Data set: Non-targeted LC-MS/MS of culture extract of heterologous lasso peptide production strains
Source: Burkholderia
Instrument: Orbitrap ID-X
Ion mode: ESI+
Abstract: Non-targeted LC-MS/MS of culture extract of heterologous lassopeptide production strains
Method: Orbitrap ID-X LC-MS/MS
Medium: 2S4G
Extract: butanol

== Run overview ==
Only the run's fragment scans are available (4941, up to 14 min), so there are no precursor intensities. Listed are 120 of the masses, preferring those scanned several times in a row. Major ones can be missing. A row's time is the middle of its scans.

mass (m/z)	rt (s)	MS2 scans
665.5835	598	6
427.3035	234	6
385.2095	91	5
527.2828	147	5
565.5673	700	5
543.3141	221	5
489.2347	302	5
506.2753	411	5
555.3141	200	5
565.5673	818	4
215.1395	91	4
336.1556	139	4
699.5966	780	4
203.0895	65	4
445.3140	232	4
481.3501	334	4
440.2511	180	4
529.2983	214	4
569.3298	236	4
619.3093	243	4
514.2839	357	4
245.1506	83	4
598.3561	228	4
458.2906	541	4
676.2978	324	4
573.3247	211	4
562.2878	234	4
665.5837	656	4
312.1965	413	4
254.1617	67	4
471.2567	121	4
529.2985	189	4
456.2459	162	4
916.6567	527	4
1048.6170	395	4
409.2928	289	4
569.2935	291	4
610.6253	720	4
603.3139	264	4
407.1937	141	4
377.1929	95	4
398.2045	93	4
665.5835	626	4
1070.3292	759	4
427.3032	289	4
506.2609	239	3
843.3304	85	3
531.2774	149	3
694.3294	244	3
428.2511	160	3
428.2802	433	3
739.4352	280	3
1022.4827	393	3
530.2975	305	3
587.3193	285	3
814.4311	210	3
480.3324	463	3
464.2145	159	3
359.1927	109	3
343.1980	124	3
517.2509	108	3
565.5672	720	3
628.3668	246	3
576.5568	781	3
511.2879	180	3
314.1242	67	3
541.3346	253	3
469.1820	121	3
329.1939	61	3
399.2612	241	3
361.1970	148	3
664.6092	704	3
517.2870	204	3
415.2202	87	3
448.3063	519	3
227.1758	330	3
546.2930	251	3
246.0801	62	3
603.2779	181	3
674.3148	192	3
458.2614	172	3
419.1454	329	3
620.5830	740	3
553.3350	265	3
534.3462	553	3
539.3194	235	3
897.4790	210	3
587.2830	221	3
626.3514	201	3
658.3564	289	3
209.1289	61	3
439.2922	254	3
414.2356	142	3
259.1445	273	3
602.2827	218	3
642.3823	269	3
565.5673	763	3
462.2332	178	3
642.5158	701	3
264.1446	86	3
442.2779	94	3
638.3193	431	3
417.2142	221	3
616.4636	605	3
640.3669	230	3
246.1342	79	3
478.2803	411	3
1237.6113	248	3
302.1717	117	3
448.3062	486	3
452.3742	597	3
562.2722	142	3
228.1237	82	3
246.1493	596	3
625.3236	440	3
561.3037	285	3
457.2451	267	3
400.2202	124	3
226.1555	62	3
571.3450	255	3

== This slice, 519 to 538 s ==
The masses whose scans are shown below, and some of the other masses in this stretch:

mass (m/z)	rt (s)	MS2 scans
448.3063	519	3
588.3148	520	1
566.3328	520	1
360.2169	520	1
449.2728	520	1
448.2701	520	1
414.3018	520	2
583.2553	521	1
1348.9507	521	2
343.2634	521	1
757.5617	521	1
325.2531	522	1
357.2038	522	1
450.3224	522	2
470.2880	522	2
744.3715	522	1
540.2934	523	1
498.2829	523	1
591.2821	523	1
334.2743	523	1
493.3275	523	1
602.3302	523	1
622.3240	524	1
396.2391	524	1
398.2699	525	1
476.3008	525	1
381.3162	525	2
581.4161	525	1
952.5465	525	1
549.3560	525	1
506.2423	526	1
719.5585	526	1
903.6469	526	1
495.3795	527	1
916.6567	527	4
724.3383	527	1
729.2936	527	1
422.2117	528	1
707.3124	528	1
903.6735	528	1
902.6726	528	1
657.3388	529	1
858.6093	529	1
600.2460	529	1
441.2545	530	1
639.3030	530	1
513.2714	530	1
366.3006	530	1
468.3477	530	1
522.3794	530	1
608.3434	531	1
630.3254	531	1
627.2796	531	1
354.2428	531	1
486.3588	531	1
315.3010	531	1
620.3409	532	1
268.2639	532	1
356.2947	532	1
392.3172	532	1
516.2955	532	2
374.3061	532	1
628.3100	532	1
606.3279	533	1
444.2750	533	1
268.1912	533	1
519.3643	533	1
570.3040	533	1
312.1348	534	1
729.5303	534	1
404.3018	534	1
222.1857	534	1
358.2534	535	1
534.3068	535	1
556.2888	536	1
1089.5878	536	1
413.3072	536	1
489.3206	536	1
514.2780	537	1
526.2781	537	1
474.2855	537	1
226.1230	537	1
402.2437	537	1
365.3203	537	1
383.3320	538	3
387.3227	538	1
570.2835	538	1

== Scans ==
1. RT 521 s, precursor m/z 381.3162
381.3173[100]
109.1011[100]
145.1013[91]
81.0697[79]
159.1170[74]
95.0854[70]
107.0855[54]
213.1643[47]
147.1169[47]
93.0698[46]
Ion formula C27H41O+; adduct and structure open.
Annotated peaks:
  381.3173 C27H41O+ (precursor)
  213.1643 C16H21+
  159.1170 C12H15+
  147.1169 C11H15+
  145.1013 C11H13+
  109.1011 C8H13+
  107.0855 C8H11+
  95.0854 C7H11+
  93.0698 C7H9+
  81.0697 C6H9+

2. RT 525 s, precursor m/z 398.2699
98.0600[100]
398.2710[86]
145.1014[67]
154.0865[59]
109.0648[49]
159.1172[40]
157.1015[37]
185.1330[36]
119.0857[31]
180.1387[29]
Ion formula probably C25H36NO3+.
Annotated peaks:
  398.2710 C25H36NO3+ (precursor)
  185.1330 C14H17+
  180.1387 C11H18NO+
  159.1172 C12H15+
  157.1015 C12H13+
  154.0865 C8H12NO2+
  145.1014 C11H13+
  119.0857 C9H11+
  109.0648 C7H9O+
  98.0600 C5H8NO+

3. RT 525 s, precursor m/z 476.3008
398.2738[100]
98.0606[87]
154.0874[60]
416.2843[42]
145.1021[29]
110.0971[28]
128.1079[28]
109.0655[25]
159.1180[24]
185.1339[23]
Ion formula probably C27H42NO6+. A better scan would help confirm this.
Annotated peaks:
  154.0874 C8H12NO2+
  145.1021 C11H13+
  128.1079 C7H14NO+
  110.0971 C7H12N+
  109.0655 C7H9O+
  98.0606 C5H8NO+

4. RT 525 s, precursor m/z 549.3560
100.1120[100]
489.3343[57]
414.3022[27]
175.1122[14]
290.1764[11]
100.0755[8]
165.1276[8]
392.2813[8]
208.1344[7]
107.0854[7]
Neutral losses: C2H4O2 to 489.3343. Fragments with one fitting formula: 165.1276 C11H17O+, 107.0854 C8H11+, 100.1120 C6H14N+, 100.0755 C5H10NO+.

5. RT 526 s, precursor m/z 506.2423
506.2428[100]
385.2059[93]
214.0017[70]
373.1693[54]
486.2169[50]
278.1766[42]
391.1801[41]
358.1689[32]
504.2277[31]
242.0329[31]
Unknown.

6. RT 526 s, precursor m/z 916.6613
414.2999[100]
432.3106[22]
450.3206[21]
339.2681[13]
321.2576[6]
Ion formula C52H90N3O10+; adduct and structure open. This ion alone may not settle the call.
Annotated peaks:
  450.3206 C26H44NO5+
  432.3106 C26H42NO4+
  414.2999 C26H40NO3+
  339.2681 C24H35O+
  321.2576 C24H33+

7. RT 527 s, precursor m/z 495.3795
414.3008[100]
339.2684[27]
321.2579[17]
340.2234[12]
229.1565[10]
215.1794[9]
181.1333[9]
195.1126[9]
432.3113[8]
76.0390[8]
C28H51N2O5+; most likely C28H47NO5 as [M+NH4]+. No structure assigned.
Chance of each structure for C28H47NO5 [M+NH4]+:
  CCOC(=O)CNC(=O)CCC(C)C1CCC2C3CCC4CC(O)CCC4(C)C3CC(O)C12C: 6%
  CCOC(=O)CNC(=O)CCC(C)C1CCC2C3C(O)CC4CC(O)CCC4(C)C3CCC12C: 6%
  CCOC1CCC2(C)C(C1)CC(O)C1C2CCC2(C)C(C(C)CCC(=O)NCC(=O)O)CCC12 (in silico): 3%
  not listed: 85%
Annotated peaks:
  432.3113 C26H42NO4+
  414.3008 C26H40NO3+
  340.2234 C19H32O5+•
  215.1794 C16H23+
  195.1126 C10H15N2O2+
  181.1333 C10H17N2O+
  76.0390 C2H6NO2+

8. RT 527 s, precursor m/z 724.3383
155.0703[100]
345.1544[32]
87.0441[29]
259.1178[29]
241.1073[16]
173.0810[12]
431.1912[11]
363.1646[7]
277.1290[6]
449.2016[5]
C32H54NO17+; most likely C32H50O17 as [M+NH4]+. No structure assigned.
Chance of each structure for C32H50O17 [M+NH4]+:
  CC(O)CC(=O)OC(C)CC(=O)OC(C)CC(=O)OC(C)CC(=O)OC(C)CC(=O)OC(C)CC(=O)OC(C)CC(=O)OC(C)CC(=O)O (in silico): 24%
  not listed: 76%
Annotated peaks:
  449.2016 C20H33O11+
  431.1912 C20H31O10+
  363.1646 C16H27O9+
  345.1544 C16H25O8+
  277.1290 C12H21O7+
  259.1178 C12H19O6+
  241.1073 C12H17O5+
  173.0810 C8H13O4+
  155.0703 C8H11O3+
  87.0441 C4H7O2+

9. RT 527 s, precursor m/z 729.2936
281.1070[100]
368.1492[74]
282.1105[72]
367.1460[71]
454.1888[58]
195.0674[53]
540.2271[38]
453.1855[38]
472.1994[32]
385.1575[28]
Elutes with scan 8, and the two masses fit one molecule, C32H50O17, as [M+NH4]+ there and [M+Na]+ here. That would make the ion C32H50NaO17+.

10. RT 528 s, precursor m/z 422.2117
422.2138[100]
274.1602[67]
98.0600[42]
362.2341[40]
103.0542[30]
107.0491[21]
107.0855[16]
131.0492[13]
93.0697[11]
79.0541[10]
Fragments with one fitting formula: 107.0855 C8H11+, 107.0491 C7H7O+, 103.0542 C8H7+, 98.0600 C5H8NO+, 93.0697 C7H9+, 79.0541 C6H7+. Formula candidates: C21H32N3O4S+, score 0.32.

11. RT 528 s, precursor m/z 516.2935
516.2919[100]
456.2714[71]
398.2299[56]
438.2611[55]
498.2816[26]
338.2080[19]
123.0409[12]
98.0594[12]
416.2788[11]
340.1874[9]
C27H43NNaO7+; most likely C27H43NO7 as [M+Na]+. No structure assigned.
Annotated peaks:
  516.2919 C27H43NNaO7+ (precursor)
  498.2816 C27H41NNaO6+
  456.2714 C25H39NNaO5+
  438.2611 C25H37NNaO4+
  398.2299 C22H33NNaO4+
  340.1874 C19H27NNaO3+
  338.2080 C20H29NNaO2+
  123.0409 C5H8NaO2+
  98.0594 C5H8NO+

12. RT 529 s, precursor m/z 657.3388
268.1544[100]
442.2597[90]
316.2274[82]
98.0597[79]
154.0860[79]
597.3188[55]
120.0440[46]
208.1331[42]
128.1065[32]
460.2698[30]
Neutral losses: C2H4O2 to 597.3188. Fragments with one fitting formula: 154.0860 C8H12NO2+. Formula candidates: C35H49N2O10+, score 0.25.

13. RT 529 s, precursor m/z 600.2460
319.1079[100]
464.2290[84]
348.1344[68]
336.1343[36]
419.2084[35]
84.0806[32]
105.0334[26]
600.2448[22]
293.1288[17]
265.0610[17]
Ion formula probably C32H34N5O7+.
Annotated peaks:
  600.2448 C32H34N5O7+ (precursor)
  464.2290 C25H30N5O4+
  419.2084 C24H27N4O3+
  348.1344 C20H18N3O3+
  336.1343 C19H18N3O3+
  319.1079 C19H15N2O3+
  293.1288 C18H17N2O2+
  265.0610 C15H9N2O3+
  105.0334 C7H5O+
  84.0806 C5H10N+

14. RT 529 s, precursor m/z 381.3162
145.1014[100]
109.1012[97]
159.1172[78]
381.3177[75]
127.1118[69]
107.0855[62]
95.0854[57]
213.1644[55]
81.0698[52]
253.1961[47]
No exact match. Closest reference: 24-oxocholesterol (LMST01010133), CC(C)C(=O)CCC(C)C1CCC2C3CC=C4CC(O)CCC4(C)C3CCC12C ([M+H-H2O]+ 383.3308), shifted by -2.0157 (-H2). That gives C27H41O+. The link is tentative.
Annotated peaks:
  381.3177 C27H41O+ (precursor)
  253.1961 C19H25+
  213.1644 C16H21+
  159.1172 C12H15+
  145.1014 C11H13+
  127.1118 C8H15O+
  109.1012 C8H13+
  107.0855 C8H11+
  95.0854 C7H11+
  81.0698 C6H9+

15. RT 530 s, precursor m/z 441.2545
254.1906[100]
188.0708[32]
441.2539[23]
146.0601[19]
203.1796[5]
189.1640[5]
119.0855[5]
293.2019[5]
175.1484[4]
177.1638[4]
Formula candidates: C29H33N2O2+, score 0.63. The first would be C29H32N2O2 as [M+H]+. If C29H33N2O2+: peaks explained: 293.2019 C20H25N2+, 254.1906 C18H24N+, 203.1796 C15H23+, 189.1640 C14H21+, 188.0708 C11H10NO2+, 177.1638 C13H21+, 175.1484 C13H19+, 146.0601 C9H8NO+, 119.0855 C9H11+.

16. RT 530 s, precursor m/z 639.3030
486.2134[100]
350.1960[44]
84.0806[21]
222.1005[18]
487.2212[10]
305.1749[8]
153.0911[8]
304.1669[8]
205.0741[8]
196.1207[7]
Fragments with one fitting formula: 84.0806 C5H10N+.

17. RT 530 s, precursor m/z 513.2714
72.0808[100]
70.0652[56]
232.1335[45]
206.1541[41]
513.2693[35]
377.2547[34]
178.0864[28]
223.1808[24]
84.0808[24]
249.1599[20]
C27H37N4O6+; most likely C27H36N4O6 as [M+H]+. No structure assigned.
Annotated peaks:
  513.2693 C27H37N4O6+ (precursor)
  377.2547 C20H33N4O3+
  249.1599 C14H21N2O2+
  232.1335 C14H18NO2+
  223.1808 C13H23N2O+
  206.1541 C13H20NO+
  178.0864 C10H12NO2+
  84.0808 C5H10N+
  72.0808 C4H10N+
  70.0652 C4H8N+

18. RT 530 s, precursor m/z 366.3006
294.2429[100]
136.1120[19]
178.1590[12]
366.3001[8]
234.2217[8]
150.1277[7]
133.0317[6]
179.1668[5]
Ion formula C22H40NO3+; adduct and structure open.
Annotated peaks:
  366.3001 C22H40NO3+ (precursor)
  294.2429 C18H32NO2+
  234.2217 C16H28N+
  178.1590 C12H20N+
  150.1277 C10H16N+
  136.1120 C9H14N+

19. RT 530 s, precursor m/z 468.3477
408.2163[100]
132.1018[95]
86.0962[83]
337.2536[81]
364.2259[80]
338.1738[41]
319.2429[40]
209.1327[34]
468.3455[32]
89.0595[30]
C30H46NO3+; most likely C30H49NO5 as [M+H-2H2O]+. No structure assigned.
Annotated peaks:
  468.3455 C30H46NO3+ (precursor)
  337.2536 C24H33O+
  319.2429 C24H31+
  209.1327 C16H17+
  132.1018 C6H14NO2+
  86.0962 C5H12N+

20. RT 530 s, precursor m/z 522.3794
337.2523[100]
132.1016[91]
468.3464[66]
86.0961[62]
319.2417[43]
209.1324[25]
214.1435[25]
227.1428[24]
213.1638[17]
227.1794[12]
Ion formula C30H52NO6+; adduct and structure open.
Annotated peaks:
  468.3464 C30H46NO3+
  227.1794 C17H23+
  227.1428 C16H19O+
  214.1435 C11H20NO3+
  213.1638 C16H21+
  209.1324 C16H17+
  132.1016 C6H14NO2+
  86.0961 C5H12N+

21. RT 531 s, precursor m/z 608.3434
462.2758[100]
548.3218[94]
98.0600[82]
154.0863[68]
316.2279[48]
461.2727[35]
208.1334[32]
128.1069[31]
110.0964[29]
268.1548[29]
C32H50NO10+; most likely C32H49NO10 as [M+H]+. No structure assigned.
Annotated peaks:
  548.3218 C30H46NO8+
  462.2758 C30H38O4+•
  316.2279 C20H30NO2+
  268.1548 C14H22NO4+
  208.1334 C12H18NO2+
  154.0863 C8H12NO2+
  128.1069 C7H14NO+
  110.0964 C7H12N+
  98.0600 C5H8NO+

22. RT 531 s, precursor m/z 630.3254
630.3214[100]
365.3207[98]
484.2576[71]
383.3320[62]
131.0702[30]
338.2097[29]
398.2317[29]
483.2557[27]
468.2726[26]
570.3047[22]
Elutes with scan 21, and the two masses fit one molecule, C32H49NO10, as [M+H]+ there and [M+Na]+ here. From this scan alone: Neutral losses: C2H4O2 to 570.3047, C6H10O5 to 468.2726. Fragments with one fitting formula: 131.0702 C6H11O3+.

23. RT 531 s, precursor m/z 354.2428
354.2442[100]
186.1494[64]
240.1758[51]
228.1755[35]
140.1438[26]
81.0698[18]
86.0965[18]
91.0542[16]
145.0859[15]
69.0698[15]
Ion formula probably C23H32NO2+.
Annotated peaks:
  354.2442 C23H32NO2+ (precursor)
  240.1758 C17H22N+
  228.1755 C16H22N+
  186.1494 C10H20NO2+
  140.1438 C9H18N+
  91.0542 C7H7+
  86.0965 C5H12N+
  81.0698 C6H9+
  69.0698 C5H9+

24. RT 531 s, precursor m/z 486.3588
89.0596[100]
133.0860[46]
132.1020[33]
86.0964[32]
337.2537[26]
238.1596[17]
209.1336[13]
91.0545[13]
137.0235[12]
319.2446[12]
Comes out with scan 19, and the two masses fit one molecule, C30H49NO5, as [M+H-2H2O]+ there and [M+H-H2O]+ here. Going by this scan only: [M+H-2H2O]+ of C30H51NO6; probably Ile-CA, CCC(C)C(NC(=O)CCC(C)C1CCC2C3C(O)CC4CC(O)CCC4(C)C3CC(O)C12C)C(=O)O or a near isomer. Likely class: Steroids and steroid derivatives.
Annotated peaks:
  337.2537 C24H33O+
  238.1596 C17H20N+
  209.1336 C16H17+
  137.0235 C7H5O3+
  132.1020 C6H14NO2+
  91.0545 C7H7+
  86.0964 C5H12N+

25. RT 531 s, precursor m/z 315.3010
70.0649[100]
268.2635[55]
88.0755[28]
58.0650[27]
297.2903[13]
C18H39N2O2+; most likely C18H38N2O2 as [M+H]+. No structure assigned.
Annotated peaks:
  297.2903 C18H37N2O+
  268.2635 C17H34NO+
  88.0755 C4H10NO+
  70.0649 C4H8N+
  58.0650 C3H8N+

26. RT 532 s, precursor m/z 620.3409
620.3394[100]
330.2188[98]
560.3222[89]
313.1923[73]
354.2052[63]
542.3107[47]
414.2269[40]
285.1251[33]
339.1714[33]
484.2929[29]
Ion formula probably C31H51NNaO10+.
Annotated peaks:
  620.3394 C31H51NNaO10+ (precursor)
  560.3222 C31H46NO8+
  414.2269 C22H33NNaO5+
  354.2052 C20H29NNaO3+

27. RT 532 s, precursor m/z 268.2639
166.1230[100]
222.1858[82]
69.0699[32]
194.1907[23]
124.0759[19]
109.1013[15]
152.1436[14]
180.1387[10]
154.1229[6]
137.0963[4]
Ion formula C17H34NO+; adduct and structure open. A better scan would help confirm this. Some main peaks are unassigned, so the spectrum may be mixed.

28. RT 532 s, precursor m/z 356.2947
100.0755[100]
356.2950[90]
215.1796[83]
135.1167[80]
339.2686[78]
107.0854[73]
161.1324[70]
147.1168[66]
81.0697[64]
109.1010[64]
Ion formula C24H38NO+; adduct and structure open.
Annotated peaks:
  356.2950 C24H38NO+ (precursor)
  339.2686 C24H35O+
  215.1796 C16H23+
  161.1324 C12H17+
  147.1168 C11H15+
  135.1167 C10H15+
  109.1010 C8H13+
  107.0854 C8H11+
  100.0755 C5H10NO+
  81.0697 C6H9+

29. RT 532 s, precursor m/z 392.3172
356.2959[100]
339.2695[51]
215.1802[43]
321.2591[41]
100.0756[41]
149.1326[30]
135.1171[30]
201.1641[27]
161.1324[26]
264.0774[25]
Ion formula C24H42NO3+; adduct and structure open.
Annotated peaks:
  356.2959 C24H38NO+
  339.2695 C24H35O+
  321.2591 C24H33+
  215.1802 C16H23+
  201.1641 C15H21+
  161.1324 C12H17+
  149.1326 C11H17+
  135.1171 C10H15+
  100.0756 C5H10NO+

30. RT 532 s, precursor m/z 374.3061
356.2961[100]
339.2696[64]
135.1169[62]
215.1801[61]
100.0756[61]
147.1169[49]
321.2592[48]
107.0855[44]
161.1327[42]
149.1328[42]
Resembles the [M+H-H2O]+ spectrum of glycodeoxycholic acid (CC(CCC(=O)NCC(=O)O)C1CCC2C3CCC4CC(O)CCC4(C)C3CC(O)C12C, m/z 432.3108); the precursor differs by -C2H2O2. Ion formula C24H40NO2+. The link is tentative.
Annotated peaks:
  356.2961 C24H38NO+
  339.2696 C24H35O+
  215.1801 C16H23+
  161.1327 C12H17+
  149.1328 C11H17+
  147.1169 C11H15+
  135.1169 C10H15+
  107.0855 C8H11+
  100.0756 C5H10NO+

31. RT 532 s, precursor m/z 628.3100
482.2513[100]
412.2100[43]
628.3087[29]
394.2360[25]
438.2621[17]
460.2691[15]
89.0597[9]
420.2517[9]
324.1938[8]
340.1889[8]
Ion formula probably C32H47NNaO10+. This ion alone may not settle the call.
Annotated peaks:
  628.3087 C32H47NNaO10+ (precursor)
  482.2513 C26H37NNaO6+
  460.2691 C26H38NO6+
  438.2621 C25H37NNaO4+
  420.2517 C25H35NNaO3+
  412.2100 C22H31NNaO5+
  394.2360 C23H33NNaO3+
  340.1889 C19H27NNaO3+
  324.1938 C19H27NNaO2+
  89.0597 C4H9O2+

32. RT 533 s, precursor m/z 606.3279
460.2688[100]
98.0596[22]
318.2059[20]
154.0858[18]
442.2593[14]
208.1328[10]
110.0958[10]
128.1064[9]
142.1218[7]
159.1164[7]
Ion formula probably C32H48NO10+.
Annotated peaks:
  460.2688 C26H38NO6+
  442.2593 C26H36NO5+
  318.2059 C19H28NO3+
  208.1328 C12H18NO2+
  159.1164 C12H15+
  154.0858 C8H12NO2+
  142.1218 C8H16NO+
  128.1064 C7H14NO+
  110.0958 C7H12N+
  98.0596 C5H8NO+

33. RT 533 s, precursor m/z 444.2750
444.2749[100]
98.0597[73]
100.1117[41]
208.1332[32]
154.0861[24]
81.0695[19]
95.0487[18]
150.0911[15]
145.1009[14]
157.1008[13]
Ion formula C26H38NO5+; adduct and structure open.
Annotated peaks:
  444.2749 C26H38NO5+ (precursor)
  208.1332 C12H18NO2+
  157.1008 C12H13+
  154.0861 C8H12NO2+
  150.0911 C9H12NO+
  145.1009 C11H13+
  100.1117 C6H14N+
  98.0597 C5H8NO+
  95.0487 C6H7O+
  81.0695 C6H9+

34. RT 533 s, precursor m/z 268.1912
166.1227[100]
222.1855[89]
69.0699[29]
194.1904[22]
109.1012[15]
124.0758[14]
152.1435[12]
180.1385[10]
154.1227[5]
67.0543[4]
C15H26NO3+; most likely C15H25NO3 as [M+H]+. No structure assigned. Likely class: Carboxylic acids and derivatives.
Annotated peaks:
  222.1855 C14H24NO+
  194.1904 C13H24N+
  180.1385 C11H18NO+
  166.1227 C10H16NO+
  154.1227 C9H16NO+
  152.1435 C10H18N+
  124.0758 C7H10NO+
  109.1012 C8H13+
  69.0699 C5H9+
  67.0543 C5H7+

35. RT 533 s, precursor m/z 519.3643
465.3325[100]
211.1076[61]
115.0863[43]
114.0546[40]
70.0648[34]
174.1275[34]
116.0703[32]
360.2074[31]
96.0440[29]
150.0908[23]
C26H51N2O8+; most likely C26H50N2O8 as [M+H]+. No structure assigned.
Annotated peaks:
  465.3325 C26H45N2O5+
  211.1076 C10H15N2O3+
  174.1275 C12H16N+
  150.0908 C9H12NO+
  116.0703 C5H10NO2+
  115.0863 C5H11N2O+
  114.0546 C5H8NO2+
  96.0440 C5H6NO+
  70.0648 C4H8N+

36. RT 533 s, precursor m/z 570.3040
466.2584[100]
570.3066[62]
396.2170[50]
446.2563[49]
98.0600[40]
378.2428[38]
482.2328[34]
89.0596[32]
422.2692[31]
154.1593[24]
Ion formula probably C30H45NNaO8+. This ion alone may not settle the call.
Annotated peaks:
  570.3066 C30H45NNaO8+ (precursor)
  422.2692 C27H36NO3+
  396.2170 C24H30NO4+
  378.2428 C25H32NO2+
  154.1593 C10H20N+
  98.0600 C5H8NO+

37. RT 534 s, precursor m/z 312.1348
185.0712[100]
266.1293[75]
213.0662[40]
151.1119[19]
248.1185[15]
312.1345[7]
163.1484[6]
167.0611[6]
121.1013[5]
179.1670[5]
C17H18N3O3+; most likely C17H17N3O3 as [M+H]+. No structure assigned.
Chance of each structure for C17H17N3O3 [M+H]+:
  CC(C)C(NC(=O)c1cc2c(cn1)[nH]c1ccccc12)C(=O)O: 31%
  CC(C)C(NC(=O)c1nccc2c1[nH]c1ccccc12)C(=O)O (in silico): 9%
  not listed: 60%
Annotated peaks:
  312.1345 C17H18N3O3+ (precursor)
  266.1293 C16H16N3O+
  248.1185 C16H14N3+
  213.0662 C12H9N2O2+
  185.0712 C11H9N2O+
  167.0611 C11H7N2+
  121.1013 C9H13+

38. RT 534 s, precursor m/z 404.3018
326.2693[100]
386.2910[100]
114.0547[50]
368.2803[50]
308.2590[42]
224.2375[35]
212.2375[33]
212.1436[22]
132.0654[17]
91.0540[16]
Ion formula probably C21H42NO6+.
Chance of each structure for C21H41NO6 [M+H]+:
  CCCCCCC(=O)CCCCCCCCCC(O)C(O)C(N)(CO)C(=O)O: 14%
  Mycestericin B, CCCCCCC(O)CCCCCCC=CCC(O)C(O)C(N)(CO)C(=O)O: 11%
  not listed: 75%
Annotated peaks:
  386.2910 C21H40NO5+
  368.2803 C21H38NO4+
  326.2693 C19H36NO3+
  308.2590 C19H34NO2+
  224.2375 C15H30N+
  212.2375 C14H30N+
  212.1436 C15H18N+
  132.0654 C5H10NO3+
  114.0547 C5H8NO2+
  91.0540 C7H7+

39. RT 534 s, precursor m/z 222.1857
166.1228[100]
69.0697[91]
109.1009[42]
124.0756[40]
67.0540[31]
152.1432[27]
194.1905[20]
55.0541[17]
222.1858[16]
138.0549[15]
Ion formula C14H24NO+; adduct and structure open.
Annotated peaks:
  222.1858 C14H24NO+ (precursor)
  194.1905 C13H24N+
  166.1228 C10H16NO+
  152.1432 C10H18N+
  124.0756 C7H10NO+
  109.1009 C8H13+
  69.0697 C5H9+
  67.0540 C5H7+
  55.0541 C4H7+

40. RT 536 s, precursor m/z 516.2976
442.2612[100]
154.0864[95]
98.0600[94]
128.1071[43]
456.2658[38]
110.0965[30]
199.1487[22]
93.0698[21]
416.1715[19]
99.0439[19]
Ion formula C29H42NO7+; adduct and structure open.
Annotated peaks:
  416.1715 C22H26NO7+
  199.1487 C15H19+
  154.0864 C8H12NO2+
  128.1071 C7H14NO+
  110.0965 C7H12N+
  99.0439 C5H7O2+
  98.0600 C5H8NO+
  93.0698 C7H9+

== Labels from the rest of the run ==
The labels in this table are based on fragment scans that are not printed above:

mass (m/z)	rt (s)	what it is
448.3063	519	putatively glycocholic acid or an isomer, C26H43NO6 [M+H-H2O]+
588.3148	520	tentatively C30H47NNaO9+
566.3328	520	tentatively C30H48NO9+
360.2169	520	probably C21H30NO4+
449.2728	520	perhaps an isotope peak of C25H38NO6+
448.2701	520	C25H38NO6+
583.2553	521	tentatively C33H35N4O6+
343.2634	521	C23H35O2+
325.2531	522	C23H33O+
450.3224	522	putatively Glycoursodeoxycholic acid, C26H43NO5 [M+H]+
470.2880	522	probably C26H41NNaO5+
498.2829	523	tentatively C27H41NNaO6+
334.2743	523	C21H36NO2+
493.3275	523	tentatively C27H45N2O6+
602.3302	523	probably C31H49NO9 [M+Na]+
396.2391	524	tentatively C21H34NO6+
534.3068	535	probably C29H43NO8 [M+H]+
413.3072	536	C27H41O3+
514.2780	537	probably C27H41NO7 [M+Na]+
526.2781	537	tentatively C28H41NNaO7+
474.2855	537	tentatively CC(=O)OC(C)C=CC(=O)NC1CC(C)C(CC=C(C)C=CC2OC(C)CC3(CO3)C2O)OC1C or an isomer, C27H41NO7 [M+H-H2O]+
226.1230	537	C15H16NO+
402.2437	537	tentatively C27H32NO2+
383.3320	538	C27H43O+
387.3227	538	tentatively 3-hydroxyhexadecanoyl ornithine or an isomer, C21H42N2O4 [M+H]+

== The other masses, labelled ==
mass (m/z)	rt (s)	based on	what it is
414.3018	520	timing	probably [M+H-2H2O]+ of the molecule that gives 450.3224 (putatively Glycoursodeoxycholic acid)
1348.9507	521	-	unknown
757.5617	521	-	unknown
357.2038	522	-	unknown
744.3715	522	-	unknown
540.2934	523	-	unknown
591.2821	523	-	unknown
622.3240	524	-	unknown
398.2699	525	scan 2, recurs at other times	tentatively C25H36NO3+ (perhaps background, or a peak's tail)
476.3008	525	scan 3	tentatively C27H42NO6+
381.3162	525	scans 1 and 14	C27H41O+
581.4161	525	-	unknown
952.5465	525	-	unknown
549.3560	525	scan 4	unknown
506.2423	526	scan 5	unknown
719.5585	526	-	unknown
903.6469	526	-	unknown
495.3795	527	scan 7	probably C28H47NO5 [M+NH4]+
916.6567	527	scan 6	probably C52H90N3O10+
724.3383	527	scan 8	probably C32H50O17 [M+NH4]+
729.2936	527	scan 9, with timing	probably [M+Na]+ of the molecule that gives 724.3383 (C32H50O17)
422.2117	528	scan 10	unknown
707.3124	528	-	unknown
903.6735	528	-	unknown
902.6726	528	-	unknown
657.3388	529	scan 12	unknown
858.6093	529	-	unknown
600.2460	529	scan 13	tentatively C32H34N5O7+
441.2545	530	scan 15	unknown
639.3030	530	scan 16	unknown
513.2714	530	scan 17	probably C27H36N4O6 [M+H]+
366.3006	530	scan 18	C22H40NO3+
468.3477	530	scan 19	probably C30H49NO5 [M+H-2H2O]+
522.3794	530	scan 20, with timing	probably [M+H]+ of the molecule that gives 486.3588 (likely Ile-CA or an isomer)
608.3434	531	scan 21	probably C32H49NO10 [M+H]+
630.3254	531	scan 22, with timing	probably [M+Na]+ of the molecule that gives 608.3434 (C32H49NO10)
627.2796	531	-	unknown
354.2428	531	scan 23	tentatively C23H32NO2+
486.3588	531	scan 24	likely Ile-CA or an isomer, C30H51NO6 [M+H-2H2O]+
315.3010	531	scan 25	probably C18H38N2O2 [M+H]+
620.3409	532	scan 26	tentatively C31H51NNaO10+
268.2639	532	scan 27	probably C17H34NO+ (the spectrum may be mixed)
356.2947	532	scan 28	C24H38NO+
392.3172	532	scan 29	C24H42NO3+
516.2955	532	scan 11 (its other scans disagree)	probably C27H43NO7 [M+Na]+
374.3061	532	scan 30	C24H40NO2+
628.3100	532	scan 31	tentatively C32H47NNaO10+
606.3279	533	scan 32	tentatively C32H48NO10+
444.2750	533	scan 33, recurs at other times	C26H38NO5+ (perhaps background, or a peak's tail)
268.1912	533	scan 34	probably C15H25NO3 [M+H]+
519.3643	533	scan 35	probably C26H50N2O8 [M+H]+
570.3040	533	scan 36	tentatively C30H45NNaO8+
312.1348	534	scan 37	probably C17H17N3O3 [M+H]+
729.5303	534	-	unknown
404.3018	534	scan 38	tentatively C21H42NO6+
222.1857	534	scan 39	C14H24NO+
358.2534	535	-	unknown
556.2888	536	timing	probably [M+Na]+ of the molecule that gives 534.3068 (C29H43NO8)
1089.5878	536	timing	probably [2M+Na]+ of the molecule that gives 534.3068 (C29H43NO8)
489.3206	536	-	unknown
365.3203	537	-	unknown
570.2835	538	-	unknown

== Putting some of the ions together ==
- At 522 s, 2 masses probably come from one molecule, putatively Glycoursodeoxycholic acid (C26H43NO5): 450.3224 [M+H]+ and 414.3018 [M+H-2H2O]+.
- At 527 s, 2 masses probably come from one molecule, C32H50O17: 724.3383 [M+NH4]+ and 729.2936 [M+Na]+.
- At 531 s, 2 masses probably come from one molecule, C32H49NO10: 608.3434 [M+H]+ and 630.3254 [M+Na]+.
- At 531 s, 2 masses probably come from one molecule, likely Ile-CA or an isomer (C30H51NO6): 486.3588 [M+H-2H2O]+ and 522.3794 [M+H]+.
- At 535 s, 3 masses probably come from one molecule, C29H43NO8: 534.3068 [M+H]+, 556.2888 [M+Na]+ and 1089.5878 [2M+Na]+.